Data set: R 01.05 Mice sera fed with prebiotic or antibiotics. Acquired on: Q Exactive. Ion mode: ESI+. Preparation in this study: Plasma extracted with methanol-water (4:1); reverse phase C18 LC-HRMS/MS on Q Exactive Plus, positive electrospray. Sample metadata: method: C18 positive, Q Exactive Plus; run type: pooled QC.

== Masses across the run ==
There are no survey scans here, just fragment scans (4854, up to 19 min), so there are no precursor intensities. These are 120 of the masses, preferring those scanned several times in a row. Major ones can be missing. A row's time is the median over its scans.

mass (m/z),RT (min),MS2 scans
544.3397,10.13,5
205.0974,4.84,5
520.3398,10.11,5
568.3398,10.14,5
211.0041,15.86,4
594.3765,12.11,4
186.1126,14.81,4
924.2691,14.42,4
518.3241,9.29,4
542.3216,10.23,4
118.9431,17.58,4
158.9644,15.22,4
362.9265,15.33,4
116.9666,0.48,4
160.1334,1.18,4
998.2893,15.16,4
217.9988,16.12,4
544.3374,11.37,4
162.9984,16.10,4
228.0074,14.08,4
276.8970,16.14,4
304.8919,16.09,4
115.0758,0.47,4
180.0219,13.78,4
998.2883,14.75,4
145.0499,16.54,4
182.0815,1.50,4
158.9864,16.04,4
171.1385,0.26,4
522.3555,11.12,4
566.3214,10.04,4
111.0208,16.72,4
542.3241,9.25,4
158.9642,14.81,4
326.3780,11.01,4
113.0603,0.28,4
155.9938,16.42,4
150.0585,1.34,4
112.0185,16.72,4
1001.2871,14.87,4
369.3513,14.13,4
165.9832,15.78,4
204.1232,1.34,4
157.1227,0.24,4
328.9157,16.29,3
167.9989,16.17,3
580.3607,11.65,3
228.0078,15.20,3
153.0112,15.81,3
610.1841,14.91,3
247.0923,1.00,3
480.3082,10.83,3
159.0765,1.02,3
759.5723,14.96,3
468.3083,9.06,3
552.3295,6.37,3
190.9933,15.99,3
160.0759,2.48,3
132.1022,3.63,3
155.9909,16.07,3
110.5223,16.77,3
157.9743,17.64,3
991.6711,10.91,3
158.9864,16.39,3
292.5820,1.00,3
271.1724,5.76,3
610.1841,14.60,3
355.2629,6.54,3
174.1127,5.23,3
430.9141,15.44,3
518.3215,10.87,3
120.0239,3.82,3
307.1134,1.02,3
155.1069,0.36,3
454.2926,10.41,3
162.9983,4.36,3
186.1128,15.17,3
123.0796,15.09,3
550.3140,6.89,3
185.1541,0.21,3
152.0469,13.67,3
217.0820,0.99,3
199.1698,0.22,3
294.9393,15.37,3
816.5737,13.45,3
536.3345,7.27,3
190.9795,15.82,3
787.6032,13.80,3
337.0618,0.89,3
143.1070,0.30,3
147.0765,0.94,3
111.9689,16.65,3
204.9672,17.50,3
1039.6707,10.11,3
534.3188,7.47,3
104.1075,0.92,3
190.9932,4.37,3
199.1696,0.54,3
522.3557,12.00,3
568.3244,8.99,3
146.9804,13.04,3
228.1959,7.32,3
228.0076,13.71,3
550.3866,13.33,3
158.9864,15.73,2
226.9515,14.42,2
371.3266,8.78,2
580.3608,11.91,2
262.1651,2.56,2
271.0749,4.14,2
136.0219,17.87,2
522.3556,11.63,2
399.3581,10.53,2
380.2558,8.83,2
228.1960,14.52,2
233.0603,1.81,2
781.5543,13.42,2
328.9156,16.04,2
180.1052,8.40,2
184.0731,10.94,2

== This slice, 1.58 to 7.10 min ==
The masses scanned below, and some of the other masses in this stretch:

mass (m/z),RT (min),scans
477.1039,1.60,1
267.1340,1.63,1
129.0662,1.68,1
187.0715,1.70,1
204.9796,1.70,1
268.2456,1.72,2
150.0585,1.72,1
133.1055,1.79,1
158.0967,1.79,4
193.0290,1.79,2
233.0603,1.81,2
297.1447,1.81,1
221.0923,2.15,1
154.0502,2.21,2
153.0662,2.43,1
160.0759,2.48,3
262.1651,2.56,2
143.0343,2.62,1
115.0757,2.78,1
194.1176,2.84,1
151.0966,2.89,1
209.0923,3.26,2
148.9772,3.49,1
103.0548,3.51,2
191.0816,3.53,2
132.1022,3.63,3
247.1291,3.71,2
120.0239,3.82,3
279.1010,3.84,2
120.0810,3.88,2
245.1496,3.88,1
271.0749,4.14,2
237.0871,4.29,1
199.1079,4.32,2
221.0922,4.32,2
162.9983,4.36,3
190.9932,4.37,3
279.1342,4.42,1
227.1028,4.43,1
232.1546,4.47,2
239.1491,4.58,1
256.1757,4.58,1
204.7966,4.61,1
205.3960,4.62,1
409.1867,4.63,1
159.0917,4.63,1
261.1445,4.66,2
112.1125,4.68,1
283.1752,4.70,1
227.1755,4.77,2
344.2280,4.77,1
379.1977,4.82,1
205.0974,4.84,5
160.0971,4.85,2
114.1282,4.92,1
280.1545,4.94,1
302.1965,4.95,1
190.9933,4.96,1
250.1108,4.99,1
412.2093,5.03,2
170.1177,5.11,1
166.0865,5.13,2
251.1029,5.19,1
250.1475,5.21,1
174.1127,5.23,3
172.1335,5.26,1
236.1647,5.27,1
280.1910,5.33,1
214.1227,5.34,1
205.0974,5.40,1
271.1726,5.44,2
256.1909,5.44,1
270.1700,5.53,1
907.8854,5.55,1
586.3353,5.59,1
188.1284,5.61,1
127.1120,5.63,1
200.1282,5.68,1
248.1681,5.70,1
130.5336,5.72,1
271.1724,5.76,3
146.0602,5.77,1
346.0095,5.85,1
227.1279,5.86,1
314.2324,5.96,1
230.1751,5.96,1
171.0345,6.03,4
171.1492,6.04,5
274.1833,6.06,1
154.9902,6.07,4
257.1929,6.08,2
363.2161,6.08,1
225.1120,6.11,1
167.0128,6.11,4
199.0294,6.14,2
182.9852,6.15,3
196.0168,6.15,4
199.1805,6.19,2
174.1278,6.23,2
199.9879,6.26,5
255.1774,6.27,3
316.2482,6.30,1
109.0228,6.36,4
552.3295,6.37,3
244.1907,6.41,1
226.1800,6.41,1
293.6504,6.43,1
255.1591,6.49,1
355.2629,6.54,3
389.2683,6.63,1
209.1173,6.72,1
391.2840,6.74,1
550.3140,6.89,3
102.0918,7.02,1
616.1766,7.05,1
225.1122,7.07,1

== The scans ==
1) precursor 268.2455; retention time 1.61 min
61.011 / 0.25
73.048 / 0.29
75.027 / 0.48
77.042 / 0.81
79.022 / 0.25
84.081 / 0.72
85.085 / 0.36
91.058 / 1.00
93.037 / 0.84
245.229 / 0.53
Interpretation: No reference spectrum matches. No confident formula.

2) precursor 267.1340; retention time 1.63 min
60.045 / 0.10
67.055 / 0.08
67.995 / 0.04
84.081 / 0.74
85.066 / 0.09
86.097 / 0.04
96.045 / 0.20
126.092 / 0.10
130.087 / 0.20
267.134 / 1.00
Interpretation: Ion C13H19N2O4+, likely [M+H]+ of C13H18N2O4; structure open. Confidence 0.73.
Candidates for C13H18N2O4 [M+H]+, with the chance of each: CC(=O)NC(CCCCn1ccc(=O)cc1)C(=O)O (in silico): 0.12; CC(=O)NC(CCCC[n+]1cccc(O)c1)C(=O)[O-] (in silico): 0.03; none of these: 0.85
Fragment ions: 267.134: C13H19N2O4+ precursor; 130.087: C6H12NO2+; 126.092: C7H12NO+; 96.045: C5H6NO+; 86.097: C5H12N+; 85.066: C5H9O+; 84.081: C5H10N+; 67.055: C5H7+; 60.045: C2H6NO+

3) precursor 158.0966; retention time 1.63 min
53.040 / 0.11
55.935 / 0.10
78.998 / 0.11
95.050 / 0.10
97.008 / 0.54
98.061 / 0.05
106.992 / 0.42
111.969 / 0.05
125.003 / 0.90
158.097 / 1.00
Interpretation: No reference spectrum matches. No confident formula.

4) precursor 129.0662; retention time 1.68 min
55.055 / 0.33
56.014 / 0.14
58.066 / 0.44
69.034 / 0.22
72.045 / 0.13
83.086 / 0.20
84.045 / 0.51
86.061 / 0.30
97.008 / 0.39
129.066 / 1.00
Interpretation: Tentatively 5,6-dihydro thymine, CC1CNC(=O)NC1=O (C5H8N2O2, [M+H]+). Confidence 0.63.
Candidates, with the chance of each: 5,6-dihydro thymine, CC1CNC(=O)NC1=O as [M+H]+: 0.63; beta-Ureidoisobutyric acid, CC(CNC(N)=O)C(=O)O as [M+H-H2O]+: 0.19; none of these: 0.18
Fragment ions: 129.066: C5H9N2O2+ precursor; 86.061: C4H8NO+ (loss of HNCO); 84.045: C4H6NO+ (loss of CH3NO); 72.045: C3H6NO+ (loss of C2H3NO); 69.034: C4H5O+ (loss of CH4N2O); 58.066: C3H8N+ (loss of C2HNO2); 56.014: C2H2NO+ (loss of C3H7NO); 55.055: C4H7+ (loss of CH2N2O2)

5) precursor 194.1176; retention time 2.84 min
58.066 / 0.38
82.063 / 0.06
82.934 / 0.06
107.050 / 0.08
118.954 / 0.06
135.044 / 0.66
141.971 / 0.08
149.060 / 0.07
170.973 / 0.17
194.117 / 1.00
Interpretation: Tentatively (4-carboxyphenyl)methyl-trimethylazanium, C[N+](C)(C)Cc1ccc(C(=O)O)cc1 (C11H16NO2, [M]+). Confidence 0.55.
Candidates for C11H16NO2 [M]+, with the chance of each: (4-carboxyphenyl)methyl-trimethylazanium, C[N+](C)(C)Cc1ccc(C(=O)O)cc1: 0.55; (3-carboxyphenyl)methyl-trimethylazanium, C[N+](C)(C)Cc1cccc(C(=O)O)c1: 0.06; none of these: 0.39
Fragment ions: 194.117: C11H16NO2+ precursor; 149.060: C9H9O2+ (loss of C2H7N); 135.044: C8H7O2+ (loss of C3H9N); 107.050: C7H7O+ (loss of C4H9NO); 58.066: C3H8N+

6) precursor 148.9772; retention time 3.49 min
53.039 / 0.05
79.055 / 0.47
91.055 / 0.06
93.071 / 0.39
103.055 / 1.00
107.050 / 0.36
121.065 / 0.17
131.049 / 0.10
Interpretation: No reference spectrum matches. No confident formula.

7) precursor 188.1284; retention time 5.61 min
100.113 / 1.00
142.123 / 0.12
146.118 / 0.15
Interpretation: Ion C9H18NO3+, likely [M+H]+ of C9H17NO3; structure open. Confidence 0.99. Likely class: Carboxylic acids and derivatives.
Candidates for C9H17NO3 [M+H]+, with the chance of each: 2-acetamidoheptanoic acid, CCCCCC(NC(C)=O)C(=O)O: 0.32; none of these: 0.68
Fragment ions: 146.118: C7H16NO2+ (loss of C2H2O); 142.123: C8H16NO+ (loss of CH2O2); 100.113: C6H14N+ (loss of C3H4O3)

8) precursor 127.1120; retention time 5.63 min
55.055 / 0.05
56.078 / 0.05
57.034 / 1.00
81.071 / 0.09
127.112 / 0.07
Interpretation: Composition C8H15O+; not identified further. Confidence 0.99.
Fragment ions: 127.112: C8H15O+ precursor; 81.071: C6H9+ (loss of C2H6O); 57.034: C3H5O+ (loss of C5H10); 55.055: C4H7+ (loss of C4H8O)

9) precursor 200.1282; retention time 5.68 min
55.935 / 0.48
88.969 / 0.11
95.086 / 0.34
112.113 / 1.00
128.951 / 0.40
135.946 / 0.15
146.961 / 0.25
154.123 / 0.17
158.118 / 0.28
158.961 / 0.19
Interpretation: Composition C10H18NO3+; not identified further. Confidence 0.98. Likely class: Carboxylic acids and derivatives.
Candidates for C10H17NO3 [M+H]+, with the chance of each: CCCC=CCC(NC(C)=O)C(=O)O (in silico): 0.15; 2-acetamido-6-methylhept-5-enoic acid, CC(=O)NC(CCC=C(C)C)C(=O)O: 0.05; none of these: 0.80
Fragment ions: 158.118: C8H16NO2+ (loss of C2H2O); 154.123: C9H16NO+ (loss of CH2O2); 112.113: C7H14N+ (loss of C3H4O3); 95.086: C7H11+

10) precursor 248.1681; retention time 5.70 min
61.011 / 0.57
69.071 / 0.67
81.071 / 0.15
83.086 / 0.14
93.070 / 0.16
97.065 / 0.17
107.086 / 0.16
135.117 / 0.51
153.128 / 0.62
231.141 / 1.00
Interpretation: Composition C12H26NO2S+; not identified further. Confidence 0.98.
Fragment ions: 231.141: C12H23O2S+ (loss of NH3); 153.128: C10H17O+; 135.117: C10H15+; 107.086: C8H11+; 97.065: C6H9O+; 93.070: C7H9+; 83.086: C6H11+; 81.071: C6H9+; 69.071: C5H9+; 61.011: C2H5S+

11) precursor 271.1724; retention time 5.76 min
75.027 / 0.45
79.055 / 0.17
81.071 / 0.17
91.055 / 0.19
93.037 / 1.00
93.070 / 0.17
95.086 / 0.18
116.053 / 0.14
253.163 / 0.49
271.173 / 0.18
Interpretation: The ion is best explained as C15H27O2S+.
Fragment ions: 271.173: C15H27O2S+ precursor; 253.163: C15H25OS+ (loss of H2O); 95.086: C7H11+; 93.070: C7H9+; 93.037: C3H9OS+; 91.055: C7H7+; 81.071: C6H9+; 79.055: C6H7+; 75.027: C3H7S+

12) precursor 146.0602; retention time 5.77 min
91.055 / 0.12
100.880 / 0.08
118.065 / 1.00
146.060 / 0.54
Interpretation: Composition C9H8NO+; not identified further. Confidence 0.98.
Fragment ions: 146.060: C9H8NO+ precursor; 118.065: C8H8N+ (loss of CO); 91.055: C7H7+ (loss of C2HNO)

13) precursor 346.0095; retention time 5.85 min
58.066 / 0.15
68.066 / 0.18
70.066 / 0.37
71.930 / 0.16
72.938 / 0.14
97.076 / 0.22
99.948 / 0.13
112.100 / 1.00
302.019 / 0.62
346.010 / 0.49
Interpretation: Reads as iron adduct ion (FeC10H14N2O8+). Confidence 0.67.

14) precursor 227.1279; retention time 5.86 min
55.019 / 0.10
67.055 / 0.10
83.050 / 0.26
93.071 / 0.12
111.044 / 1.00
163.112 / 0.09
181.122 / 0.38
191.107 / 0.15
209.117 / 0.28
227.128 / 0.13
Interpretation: Ion C12H19O4+, likely [M+H]+ of C12H18O4; structure open. Confidence 0.85.
Fragment ions: 227.128: C12H19O4+ precursor; 209.117: C12H17O3+ (loss of H2O); 191.107: C12H15O2+ (loss of 2 H2O); 181.122: C11H17O2+ (loss of CH2O2); 163.112: C11H15O+ (loss of CH2O2 + H2O); 111.044: C6H7O2+; 93.071: C7H9+; 83.050: C5H7O+; 67.055: C5H7+; 55.019: C3H3O+

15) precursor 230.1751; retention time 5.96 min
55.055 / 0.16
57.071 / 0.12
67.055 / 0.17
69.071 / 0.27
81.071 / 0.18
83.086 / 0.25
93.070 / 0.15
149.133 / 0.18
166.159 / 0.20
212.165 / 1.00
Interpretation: Ion C12H24NO3+, likely [M+H]+ of C12H23NO3; structure open. Confidence 0.95.
Fragment ions: 212.165: C12H22NO2+ (loss of H2O); 166.159: C11H20N+ (loss of CH2O2 + H2O); 149.133: C11H17+; 93.070: C7H9+; 83.086: C6H11+; 81.071: C6H9+; 69.071: C5H9+; 67.055: C5H7+; 57.071: C4H9+; 55.055: C4H7+

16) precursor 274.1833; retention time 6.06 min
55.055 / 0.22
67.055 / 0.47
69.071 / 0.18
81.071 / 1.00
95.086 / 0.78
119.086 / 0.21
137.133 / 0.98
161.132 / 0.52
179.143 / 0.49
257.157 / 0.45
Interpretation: Composition C14H28NO2S+; not identified further. Confidence 0.96.
Fragment ions: 179.143: C12H19O+; 161.132: C12H17+; 137.133: C10H17+; 119.086: C9H11+; 95.086: C7H11+; 81.071: C6H9+; 69.071: C5H9+; 67.055: C5H7+; 55.055: C4H7+

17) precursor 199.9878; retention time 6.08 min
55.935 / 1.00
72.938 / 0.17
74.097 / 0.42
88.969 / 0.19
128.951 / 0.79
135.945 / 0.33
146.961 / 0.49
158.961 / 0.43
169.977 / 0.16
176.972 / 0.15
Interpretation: Likely inorganic or metal-containing ion. Confidence 0.80.

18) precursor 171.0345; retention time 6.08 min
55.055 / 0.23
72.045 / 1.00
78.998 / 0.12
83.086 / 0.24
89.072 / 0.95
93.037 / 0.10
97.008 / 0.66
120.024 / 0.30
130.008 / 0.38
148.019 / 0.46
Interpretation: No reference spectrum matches. No confident formula.

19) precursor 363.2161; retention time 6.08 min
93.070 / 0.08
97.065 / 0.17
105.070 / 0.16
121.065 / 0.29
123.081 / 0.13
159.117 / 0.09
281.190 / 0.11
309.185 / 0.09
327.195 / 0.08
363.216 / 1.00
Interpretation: Ion C21H31O5+, likely [M+H]+ of C21H30O5; structure open. Confidence 0.97. Likely class: Steroids and steroid derivatives.
Candidates for C21H30O5 [M+H]+, with the chance of each: Hydrocortisone, CC12CCC(=O)C=C1CCC1C2C(O)CC2(C)C1CCC2(O)C(=O)CO: 0.13; 6-Hydroxycorticosterone, CC12CCC(=O)C=C1C(O)CC1C2C(O)CC2(C)C(C(=O)CO)CCC12: 0.07; CC12CCC(=O)C=C1CCC1C2C(O)CC2(C=O)C(C(O)CO)CCC12: 0.06; CC12CCC(=O)C=C1CCC1C2C(O)CC2(C)C(C(=O)C(O)O)CCC12: 0.05; none of these: 0.69
Fragment ions: 363.216: C21H31O5+ precursor; 309.185: C21H25O2+ (loss of 3 H2O); 159.117: C12H15+; 123.081: C8H11O+; 121.065: C8H9O+; 105.070: C8H9+; 97.065: C6H9O+; 93.070: C7H9+

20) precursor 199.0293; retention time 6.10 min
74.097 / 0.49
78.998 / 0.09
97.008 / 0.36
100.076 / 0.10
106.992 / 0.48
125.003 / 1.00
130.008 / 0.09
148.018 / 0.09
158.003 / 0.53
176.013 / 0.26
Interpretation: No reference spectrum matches. No confident formula.

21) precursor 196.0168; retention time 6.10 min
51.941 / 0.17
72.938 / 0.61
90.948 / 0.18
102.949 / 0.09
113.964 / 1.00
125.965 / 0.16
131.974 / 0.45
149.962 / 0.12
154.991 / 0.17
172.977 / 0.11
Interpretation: Likely inorganic or metal-containing ion. Confidence 0.80.

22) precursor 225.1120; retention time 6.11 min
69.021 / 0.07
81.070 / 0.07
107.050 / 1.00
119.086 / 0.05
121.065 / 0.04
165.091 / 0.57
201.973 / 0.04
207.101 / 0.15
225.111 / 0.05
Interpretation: Ion C12H17O4+, likely [M+H]+ of C12H16O4; structure open. Confidence 0.97.
Fragment ions: 225.111: C12H17O4+ precursor; 207.101: C12H15O3+ (loss of H2O); 165.091: C10H13O2+ (loss of C2H4O2); 121.065: C8H9O+; 119.086: C9H11+; 107.050: C7H7O+; 81.070: C6H9+

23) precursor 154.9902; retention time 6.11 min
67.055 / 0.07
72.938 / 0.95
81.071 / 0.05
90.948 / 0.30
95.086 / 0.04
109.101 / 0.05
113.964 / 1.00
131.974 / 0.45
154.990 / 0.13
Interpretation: Likely inorganic or metal-containing ion. Confidence 0.80.

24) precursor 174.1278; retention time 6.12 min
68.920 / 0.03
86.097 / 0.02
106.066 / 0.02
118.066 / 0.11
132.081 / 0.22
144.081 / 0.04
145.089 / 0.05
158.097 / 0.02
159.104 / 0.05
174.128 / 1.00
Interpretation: Likely 2,2,4-Trimethyl-1,2-dihydroquinoline, CC1=CC(C)(C)Nc2ccccc21 (C12H15N, [M+H]+). Confidence 0.81.
Candidates for C12H15N [M+H]+, with the chance of each: 2,2,4-Trimethyl-1,2-dihydroquinoline, CC1=CC(C)(C)Nc2ccccc21: 0.81; none of these: 0.19
Fragment ions: 174.128: C12H16N+ precursor; 159.104: C11H13N+•; 158.097: C11H12N+ (loss of CH4); 145.089: C10H11N+•; 144.081: C10H10N+ (loss of C2H6); 132.081: C9H10N+ (loss of C3H6); 118.066: C8H8N+ (loss of C4H8); 106.066: C7H8N+ (loss of C5H8); 86.097: C5H12N+ (loss of C7H4)

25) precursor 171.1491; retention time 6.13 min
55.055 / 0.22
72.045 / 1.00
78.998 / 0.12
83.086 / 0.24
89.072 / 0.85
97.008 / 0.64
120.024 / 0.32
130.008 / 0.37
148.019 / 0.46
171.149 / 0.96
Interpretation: Ion C9H19N2O+, likely [M+H]+ of C9H18N2O; structure open. Confidence 0.79.
Candidates for C9H18N2O [M+H]+, with the chance of each: 3-Cyclohexyl-1,1-dimethylurea, CN(C)C(=O)NC1CCCCC1: 0.43; none of these: 0.57
Fragment ions: 171.149: C9H19N2O+ precursor; 89.072: C3H9N2O+ (loss of C6H10); 83.086: C6H11+ (loss of C3H8N2O); 72.045: C3H6NO+ (loss of C6H13N); 55.055: C4H7+

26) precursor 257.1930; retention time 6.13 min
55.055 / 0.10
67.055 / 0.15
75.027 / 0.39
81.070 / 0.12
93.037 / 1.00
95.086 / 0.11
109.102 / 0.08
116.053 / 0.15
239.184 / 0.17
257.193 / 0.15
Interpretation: Reads as aluminium adduct ion (AlC13H28NO2+). Confidence 0.63.

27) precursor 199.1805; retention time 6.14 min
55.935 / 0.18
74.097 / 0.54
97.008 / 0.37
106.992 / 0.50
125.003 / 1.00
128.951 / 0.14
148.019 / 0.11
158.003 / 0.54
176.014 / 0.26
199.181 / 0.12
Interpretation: Best ion formula, uncertain: C11H23N2O+. A better scan would help confirm this. Some main peaks are unassigned, so the spectrum may be mixed.

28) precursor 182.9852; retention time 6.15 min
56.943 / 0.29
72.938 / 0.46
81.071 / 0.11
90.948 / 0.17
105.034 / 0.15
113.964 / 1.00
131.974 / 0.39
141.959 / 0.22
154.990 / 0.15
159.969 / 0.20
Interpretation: Likely inorganic or metal-containing ion. A better scan would help confirm this. Confidence 0.78.

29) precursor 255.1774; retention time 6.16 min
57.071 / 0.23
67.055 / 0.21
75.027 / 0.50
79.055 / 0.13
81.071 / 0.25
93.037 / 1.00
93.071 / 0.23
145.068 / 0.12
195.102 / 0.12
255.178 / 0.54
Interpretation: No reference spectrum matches. Candidate ion formulas, none certain: C15H27OS+ 0.48.

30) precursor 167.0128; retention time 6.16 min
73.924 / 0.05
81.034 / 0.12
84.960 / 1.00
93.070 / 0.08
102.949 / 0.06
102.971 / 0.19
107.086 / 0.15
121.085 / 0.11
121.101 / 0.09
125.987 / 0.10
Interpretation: Reads as calcium adduct ion (CaC5H7N2O2+). Confidence 0.76.

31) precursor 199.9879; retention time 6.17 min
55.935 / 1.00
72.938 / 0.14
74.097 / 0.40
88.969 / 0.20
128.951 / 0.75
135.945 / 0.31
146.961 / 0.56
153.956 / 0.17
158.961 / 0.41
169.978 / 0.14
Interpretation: Likely inorganic or metal-containing ion. Confidence 0.80.

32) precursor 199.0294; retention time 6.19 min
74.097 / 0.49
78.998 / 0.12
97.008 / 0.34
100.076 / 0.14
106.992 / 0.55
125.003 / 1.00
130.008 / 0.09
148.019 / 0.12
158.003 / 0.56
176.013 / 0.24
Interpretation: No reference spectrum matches. No confident formula.

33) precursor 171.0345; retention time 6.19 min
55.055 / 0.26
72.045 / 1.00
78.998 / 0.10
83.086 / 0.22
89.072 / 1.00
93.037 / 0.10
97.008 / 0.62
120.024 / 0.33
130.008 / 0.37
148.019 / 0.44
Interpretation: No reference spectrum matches. No confident formula.

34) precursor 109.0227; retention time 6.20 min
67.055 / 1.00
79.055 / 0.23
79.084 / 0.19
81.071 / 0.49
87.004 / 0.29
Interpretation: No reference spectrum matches. No confident formula.

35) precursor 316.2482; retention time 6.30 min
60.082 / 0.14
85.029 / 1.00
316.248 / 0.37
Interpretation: acylcarnitine; CAR 10:0; C17H33NO4; [M+H]+.
Fragment ions: 316.248: C17H34NO4+ precursor; 85.029: C4H5O2+; 60.082: C3H10N+

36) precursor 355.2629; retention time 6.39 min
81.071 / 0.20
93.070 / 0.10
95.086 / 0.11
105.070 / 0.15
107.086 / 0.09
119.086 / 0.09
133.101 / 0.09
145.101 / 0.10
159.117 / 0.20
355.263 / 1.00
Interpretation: Composition C24H35O2+; not identified further. Possibly formed in the source. Confidence 1.00.
Fragment ions: 355.263: C24H35O2+ precursor; 159.117: C12H15+; 145.101: C11H13+; 133.101: C10H13+; 119.086: C9H11+; 107.086: C8H11+; 105.070: C8H9+; 95.086: C7H11+; 93.070: C7H9+; 81.071: C6H9+

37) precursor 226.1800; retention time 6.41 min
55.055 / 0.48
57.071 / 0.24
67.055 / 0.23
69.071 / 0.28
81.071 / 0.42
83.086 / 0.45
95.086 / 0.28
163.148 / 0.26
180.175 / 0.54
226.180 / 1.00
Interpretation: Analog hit: FA 13:1;O2 | [M+H-H2O]+ | delta -0.9840 | +HN -O. Ion formula C13H24NO2+. Likely change: O replaced by NH (such as acid to amide). The link is tentative.
Fragment ions: 226.180: C13H24NO2+ precursor; 180.175: C12H22N+ (loss of CH2O2); 163.148: C12H19+ (loss of CH5NO2); 95.086: C7H11+; 83.086: C6H11+; 81.071: C6H9+; 69.071: C5H9+; 67.055: C5H7+; 57.071: C4H9+; 55.055: C4H7+

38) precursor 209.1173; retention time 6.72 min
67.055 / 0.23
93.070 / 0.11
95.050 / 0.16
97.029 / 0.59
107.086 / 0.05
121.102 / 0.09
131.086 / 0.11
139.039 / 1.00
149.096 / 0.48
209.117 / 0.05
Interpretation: Composition C12H17O3+; not identified further. Confidence 1.00.
Fragment ions: 209.117: C12H17O3+ precursor; 149.096: C10H13O+ (loss of C2H4O2); 139.039: C7H7O3+ (loss of C5H10); 131.086: C10H11+ (loss of C2H6O3); 121.102: C9H13+ (loss of C3H4O3); 107.086: C8H11+; 97.029: C5H5O2+; 95.050: C6H7O+; 93.070: C7H9+; 67.055: C5H7+

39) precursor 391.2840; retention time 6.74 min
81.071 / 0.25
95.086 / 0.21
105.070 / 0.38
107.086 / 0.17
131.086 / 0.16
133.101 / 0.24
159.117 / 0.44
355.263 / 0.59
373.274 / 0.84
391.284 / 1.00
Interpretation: Composition C24H39O4+; not identified further. Confidence 1.00.
Fragment ions: 391.284: C24H39O4+ precursor; 373.274: C24H37O3+ (loss of H2O); 159.117: C12H15+; 133.101: C10H13+; 131.086: C10H11+; 107.086: C8H11+; 105.070: C8H9+; 95.086: C7H11+; 81.071: C6H9+

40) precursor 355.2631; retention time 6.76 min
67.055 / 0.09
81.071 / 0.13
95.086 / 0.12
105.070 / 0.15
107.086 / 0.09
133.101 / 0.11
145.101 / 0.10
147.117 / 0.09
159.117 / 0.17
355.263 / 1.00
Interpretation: Composition C24H35O2+; not identified further. Confidence 1.00. Likely class: Steroids and steroid derivatives. Possibly formed in the source.
Fragment ions: 355.263: C24H35O2+ precursor; 159.117: C12H15+; 147.117: C11H15+; 145.101: C11H13+; 133.101: C10H13+; 107.086: C8H11+; 105.070: C8H9+; 95.086: C7H11+; 81.071: C6H9+; 67.055: C5H7+

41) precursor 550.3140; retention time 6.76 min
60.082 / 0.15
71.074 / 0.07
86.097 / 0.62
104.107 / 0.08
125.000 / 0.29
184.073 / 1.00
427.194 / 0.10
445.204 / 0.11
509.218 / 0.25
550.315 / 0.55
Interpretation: Composition C26H49NO9P+; not identified further. Confidence 0.93.
Fragment ions: 550.315: C26H49NO9P+ precursor; 184.073: C5H15NO4P+; 125.000: C2H6O4P+; 104.107: C5H14NO+; 86.097: C5H12N+; 60.082: C3H10N+

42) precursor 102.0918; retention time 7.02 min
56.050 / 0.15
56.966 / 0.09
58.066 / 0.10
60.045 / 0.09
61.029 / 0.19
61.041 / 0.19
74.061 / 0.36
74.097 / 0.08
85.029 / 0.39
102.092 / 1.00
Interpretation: Composition C5H12NO+; not identified further.

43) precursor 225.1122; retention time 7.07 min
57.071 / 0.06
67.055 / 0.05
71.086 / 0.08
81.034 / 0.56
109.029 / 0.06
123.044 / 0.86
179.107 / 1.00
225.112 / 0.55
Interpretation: Ion C12H17O4+, likely [M+H]+ of C12H16O4; structure open. Confidence 0.99.
Fragment ions: 225.112: C12H17O4+ precursor; 179.107: C11H15O2+ (loss of CH2O2); 123.044: C7H7O2+; 109.029: C6H5O2+; 81.034: C5H5O+; 71.086: C5H11+; 67.055: C5H7+; 57.071: C4H9+

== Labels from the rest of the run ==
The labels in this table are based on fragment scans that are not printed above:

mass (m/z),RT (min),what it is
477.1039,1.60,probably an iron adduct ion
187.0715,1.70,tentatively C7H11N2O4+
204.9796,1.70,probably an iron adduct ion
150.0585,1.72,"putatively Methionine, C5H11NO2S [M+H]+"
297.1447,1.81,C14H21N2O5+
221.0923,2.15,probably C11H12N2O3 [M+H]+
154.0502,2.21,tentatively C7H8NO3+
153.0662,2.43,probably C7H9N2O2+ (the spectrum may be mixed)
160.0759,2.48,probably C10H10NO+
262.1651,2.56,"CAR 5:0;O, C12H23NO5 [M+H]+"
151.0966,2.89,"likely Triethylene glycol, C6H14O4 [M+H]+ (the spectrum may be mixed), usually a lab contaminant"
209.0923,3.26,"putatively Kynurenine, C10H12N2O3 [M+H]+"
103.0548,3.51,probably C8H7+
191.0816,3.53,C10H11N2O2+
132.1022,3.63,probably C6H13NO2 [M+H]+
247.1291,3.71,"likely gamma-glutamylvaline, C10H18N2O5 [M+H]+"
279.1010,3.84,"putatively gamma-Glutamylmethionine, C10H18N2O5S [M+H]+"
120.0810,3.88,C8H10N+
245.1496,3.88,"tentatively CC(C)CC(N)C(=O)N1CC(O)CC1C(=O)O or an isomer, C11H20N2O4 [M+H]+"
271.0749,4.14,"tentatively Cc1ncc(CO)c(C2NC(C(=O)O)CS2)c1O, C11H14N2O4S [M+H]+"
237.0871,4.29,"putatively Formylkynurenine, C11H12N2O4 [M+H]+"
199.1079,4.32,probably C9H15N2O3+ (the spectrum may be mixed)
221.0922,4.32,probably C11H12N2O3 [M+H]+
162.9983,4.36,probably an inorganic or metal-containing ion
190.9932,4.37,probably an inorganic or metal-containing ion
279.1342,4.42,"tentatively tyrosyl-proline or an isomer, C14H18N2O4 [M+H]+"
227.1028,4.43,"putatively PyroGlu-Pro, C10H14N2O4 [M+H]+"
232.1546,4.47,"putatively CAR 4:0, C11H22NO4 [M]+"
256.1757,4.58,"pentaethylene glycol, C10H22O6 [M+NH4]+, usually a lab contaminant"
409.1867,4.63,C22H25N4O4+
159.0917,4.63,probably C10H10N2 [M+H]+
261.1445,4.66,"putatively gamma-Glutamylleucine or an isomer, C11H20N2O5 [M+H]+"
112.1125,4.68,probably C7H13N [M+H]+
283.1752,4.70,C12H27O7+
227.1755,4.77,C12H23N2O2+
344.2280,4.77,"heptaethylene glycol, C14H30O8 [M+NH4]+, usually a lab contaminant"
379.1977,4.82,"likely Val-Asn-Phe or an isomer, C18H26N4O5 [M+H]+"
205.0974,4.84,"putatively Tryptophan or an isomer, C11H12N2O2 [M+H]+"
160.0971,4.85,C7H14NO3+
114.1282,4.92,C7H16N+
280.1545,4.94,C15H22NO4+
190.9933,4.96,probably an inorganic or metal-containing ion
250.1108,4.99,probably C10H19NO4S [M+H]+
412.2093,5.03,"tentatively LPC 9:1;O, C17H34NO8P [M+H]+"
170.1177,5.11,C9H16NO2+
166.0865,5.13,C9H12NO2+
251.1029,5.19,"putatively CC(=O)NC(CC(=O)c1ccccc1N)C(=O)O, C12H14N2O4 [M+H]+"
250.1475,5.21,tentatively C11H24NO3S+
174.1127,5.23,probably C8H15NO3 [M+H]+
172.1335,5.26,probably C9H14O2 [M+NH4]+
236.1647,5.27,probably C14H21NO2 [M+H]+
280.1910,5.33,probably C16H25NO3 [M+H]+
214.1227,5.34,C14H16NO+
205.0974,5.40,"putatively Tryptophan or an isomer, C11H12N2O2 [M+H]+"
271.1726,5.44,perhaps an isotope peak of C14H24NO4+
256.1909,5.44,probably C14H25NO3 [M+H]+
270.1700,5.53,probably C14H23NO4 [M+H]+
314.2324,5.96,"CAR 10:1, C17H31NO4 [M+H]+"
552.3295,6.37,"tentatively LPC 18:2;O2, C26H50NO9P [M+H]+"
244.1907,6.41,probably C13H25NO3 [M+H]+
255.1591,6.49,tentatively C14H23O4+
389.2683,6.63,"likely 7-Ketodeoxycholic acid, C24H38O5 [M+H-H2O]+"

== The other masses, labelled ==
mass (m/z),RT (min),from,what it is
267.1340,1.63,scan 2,probably C13H18N2O4 [M+H]+
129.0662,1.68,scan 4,"tentatively 5,6-dihydro thymine, C5H8N2O2 [M+H]+"
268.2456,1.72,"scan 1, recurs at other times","unassigned (perhaps background, or a peak's tail)"
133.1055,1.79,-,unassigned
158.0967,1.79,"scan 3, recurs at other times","unassigned (perhaps background, or a peak's tail)"
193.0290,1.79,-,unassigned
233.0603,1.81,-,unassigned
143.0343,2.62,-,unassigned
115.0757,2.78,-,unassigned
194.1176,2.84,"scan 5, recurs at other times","tentatively (4-carboxyphenyl)methyl-trimethylazanium, C11H16NO2 [M]+, usually a lab contaminant (perhaps background, or a peak's tail)"
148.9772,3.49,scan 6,unassigned
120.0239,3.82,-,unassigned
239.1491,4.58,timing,"probably [M+H]+ of the molecule that gives 256.1757 (pentaethylene glycol), usually a lab contaminant"
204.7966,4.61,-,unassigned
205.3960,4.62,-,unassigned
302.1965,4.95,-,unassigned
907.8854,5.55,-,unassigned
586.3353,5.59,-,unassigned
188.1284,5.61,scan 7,probably C9H17NO3 [M+H]+
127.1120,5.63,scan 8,C8H15O+
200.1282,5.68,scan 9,C10H18NO3+
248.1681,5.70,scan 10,C12H26NO2S+
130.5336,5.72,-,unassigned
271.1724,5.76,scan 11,C15H27O2S+
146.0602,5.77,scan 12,C9H8NO+
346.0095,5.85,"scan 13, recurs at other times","probably an iron adduct ion (perhaps background, or a peak's tail)"
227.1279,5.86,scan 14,probably C12H18O4 [M+H]+
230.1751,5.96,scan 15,probably C12H23NO3 [M+H]+
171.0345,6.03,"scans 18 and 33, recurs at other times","unassigned (perhaps background, or a peak's tail)"
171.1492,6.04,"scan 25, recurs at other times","probably C9H18N2O [M+H]+ (perhaps background, or a peak's tail)"
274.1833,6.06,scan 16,C14H28NO2S+
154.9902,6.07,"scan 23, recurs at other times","probably an inorganic or metal-containing ion (perhaps background, or a peak's tail)"
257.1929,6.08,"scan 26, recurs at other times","probably an aluminium adduct ion (perhaps background, or a peak's tail)"
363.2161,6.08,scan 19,probably C21H30O5 [M+H]+
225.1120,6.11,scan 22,probably C12H16O4 [M+H]+
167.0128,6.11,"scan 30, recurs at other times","probably a calcium adduct ion (perhaps background, or a peak's tail)"
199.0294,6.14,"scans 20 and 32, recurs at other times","unassigned (perhaps background, or a peak's tail)"
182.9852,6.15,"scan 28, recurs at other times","probably an inorganic or metal-containing ion (perhaps background, or a peak's tail)"
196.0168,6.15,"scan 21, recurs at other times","probably an inorganic or metal-containing ion (perhaps background, or a peak's tail)"
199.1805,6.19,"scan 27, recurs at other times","tentatively C11H23N2O+ (the spectrum may be mixed) (perhaps background, or a peak's tail)"
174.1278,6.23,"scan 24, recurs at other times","likely 2,2,4-Trimethyl-1,2-dihydroquinoline, C12H15N [M+H]+, usually a lab contaminant (perhaps background, or a peak's tail)"
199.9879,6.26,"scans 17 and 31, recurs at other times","probably an inorganic or metal-containing ion (perhaps background, or a peak's tail)"
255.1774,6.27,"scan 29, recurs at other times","unassigned (perhaps background, or a peak's tail)"
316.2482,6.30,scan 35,"CAR 10:0, C17H33NO4 [M+H]+"
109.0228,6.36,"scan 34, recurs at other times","unassigned (perhaps background, or a peak's tail)"
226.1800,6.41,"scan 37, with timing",probably [M+H-H2O]+ of the molecule that gives 244.1907 (C13H25NO3)
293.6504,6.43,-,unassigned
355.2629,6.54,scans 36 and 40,C24H35O2+
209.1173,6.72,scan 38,C12H17O3+
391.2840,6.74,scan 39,C24H39O4+
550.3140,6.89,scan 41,C26H49NO9P+
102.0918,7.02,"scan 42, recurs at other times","probably C5H12NO+ (perhaps background, or a peak's tail)"
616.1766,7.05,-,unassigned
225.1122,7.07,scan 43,probably C12H16O4 [M+H]+

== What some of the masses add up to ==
- At 4.58 min, 2 masses probably come from one molecule, pentaethylene glycol (C10H22O6), usually a lab contaminant: 256.1757 [M+NH4]+ and 239.1491 [M+H]+.
- At 6.41 min, 2 masses probably come from one molecule, C13H25NO3: 244.1907 [M+H]+ and 226.1800 [M+H-H2O]+.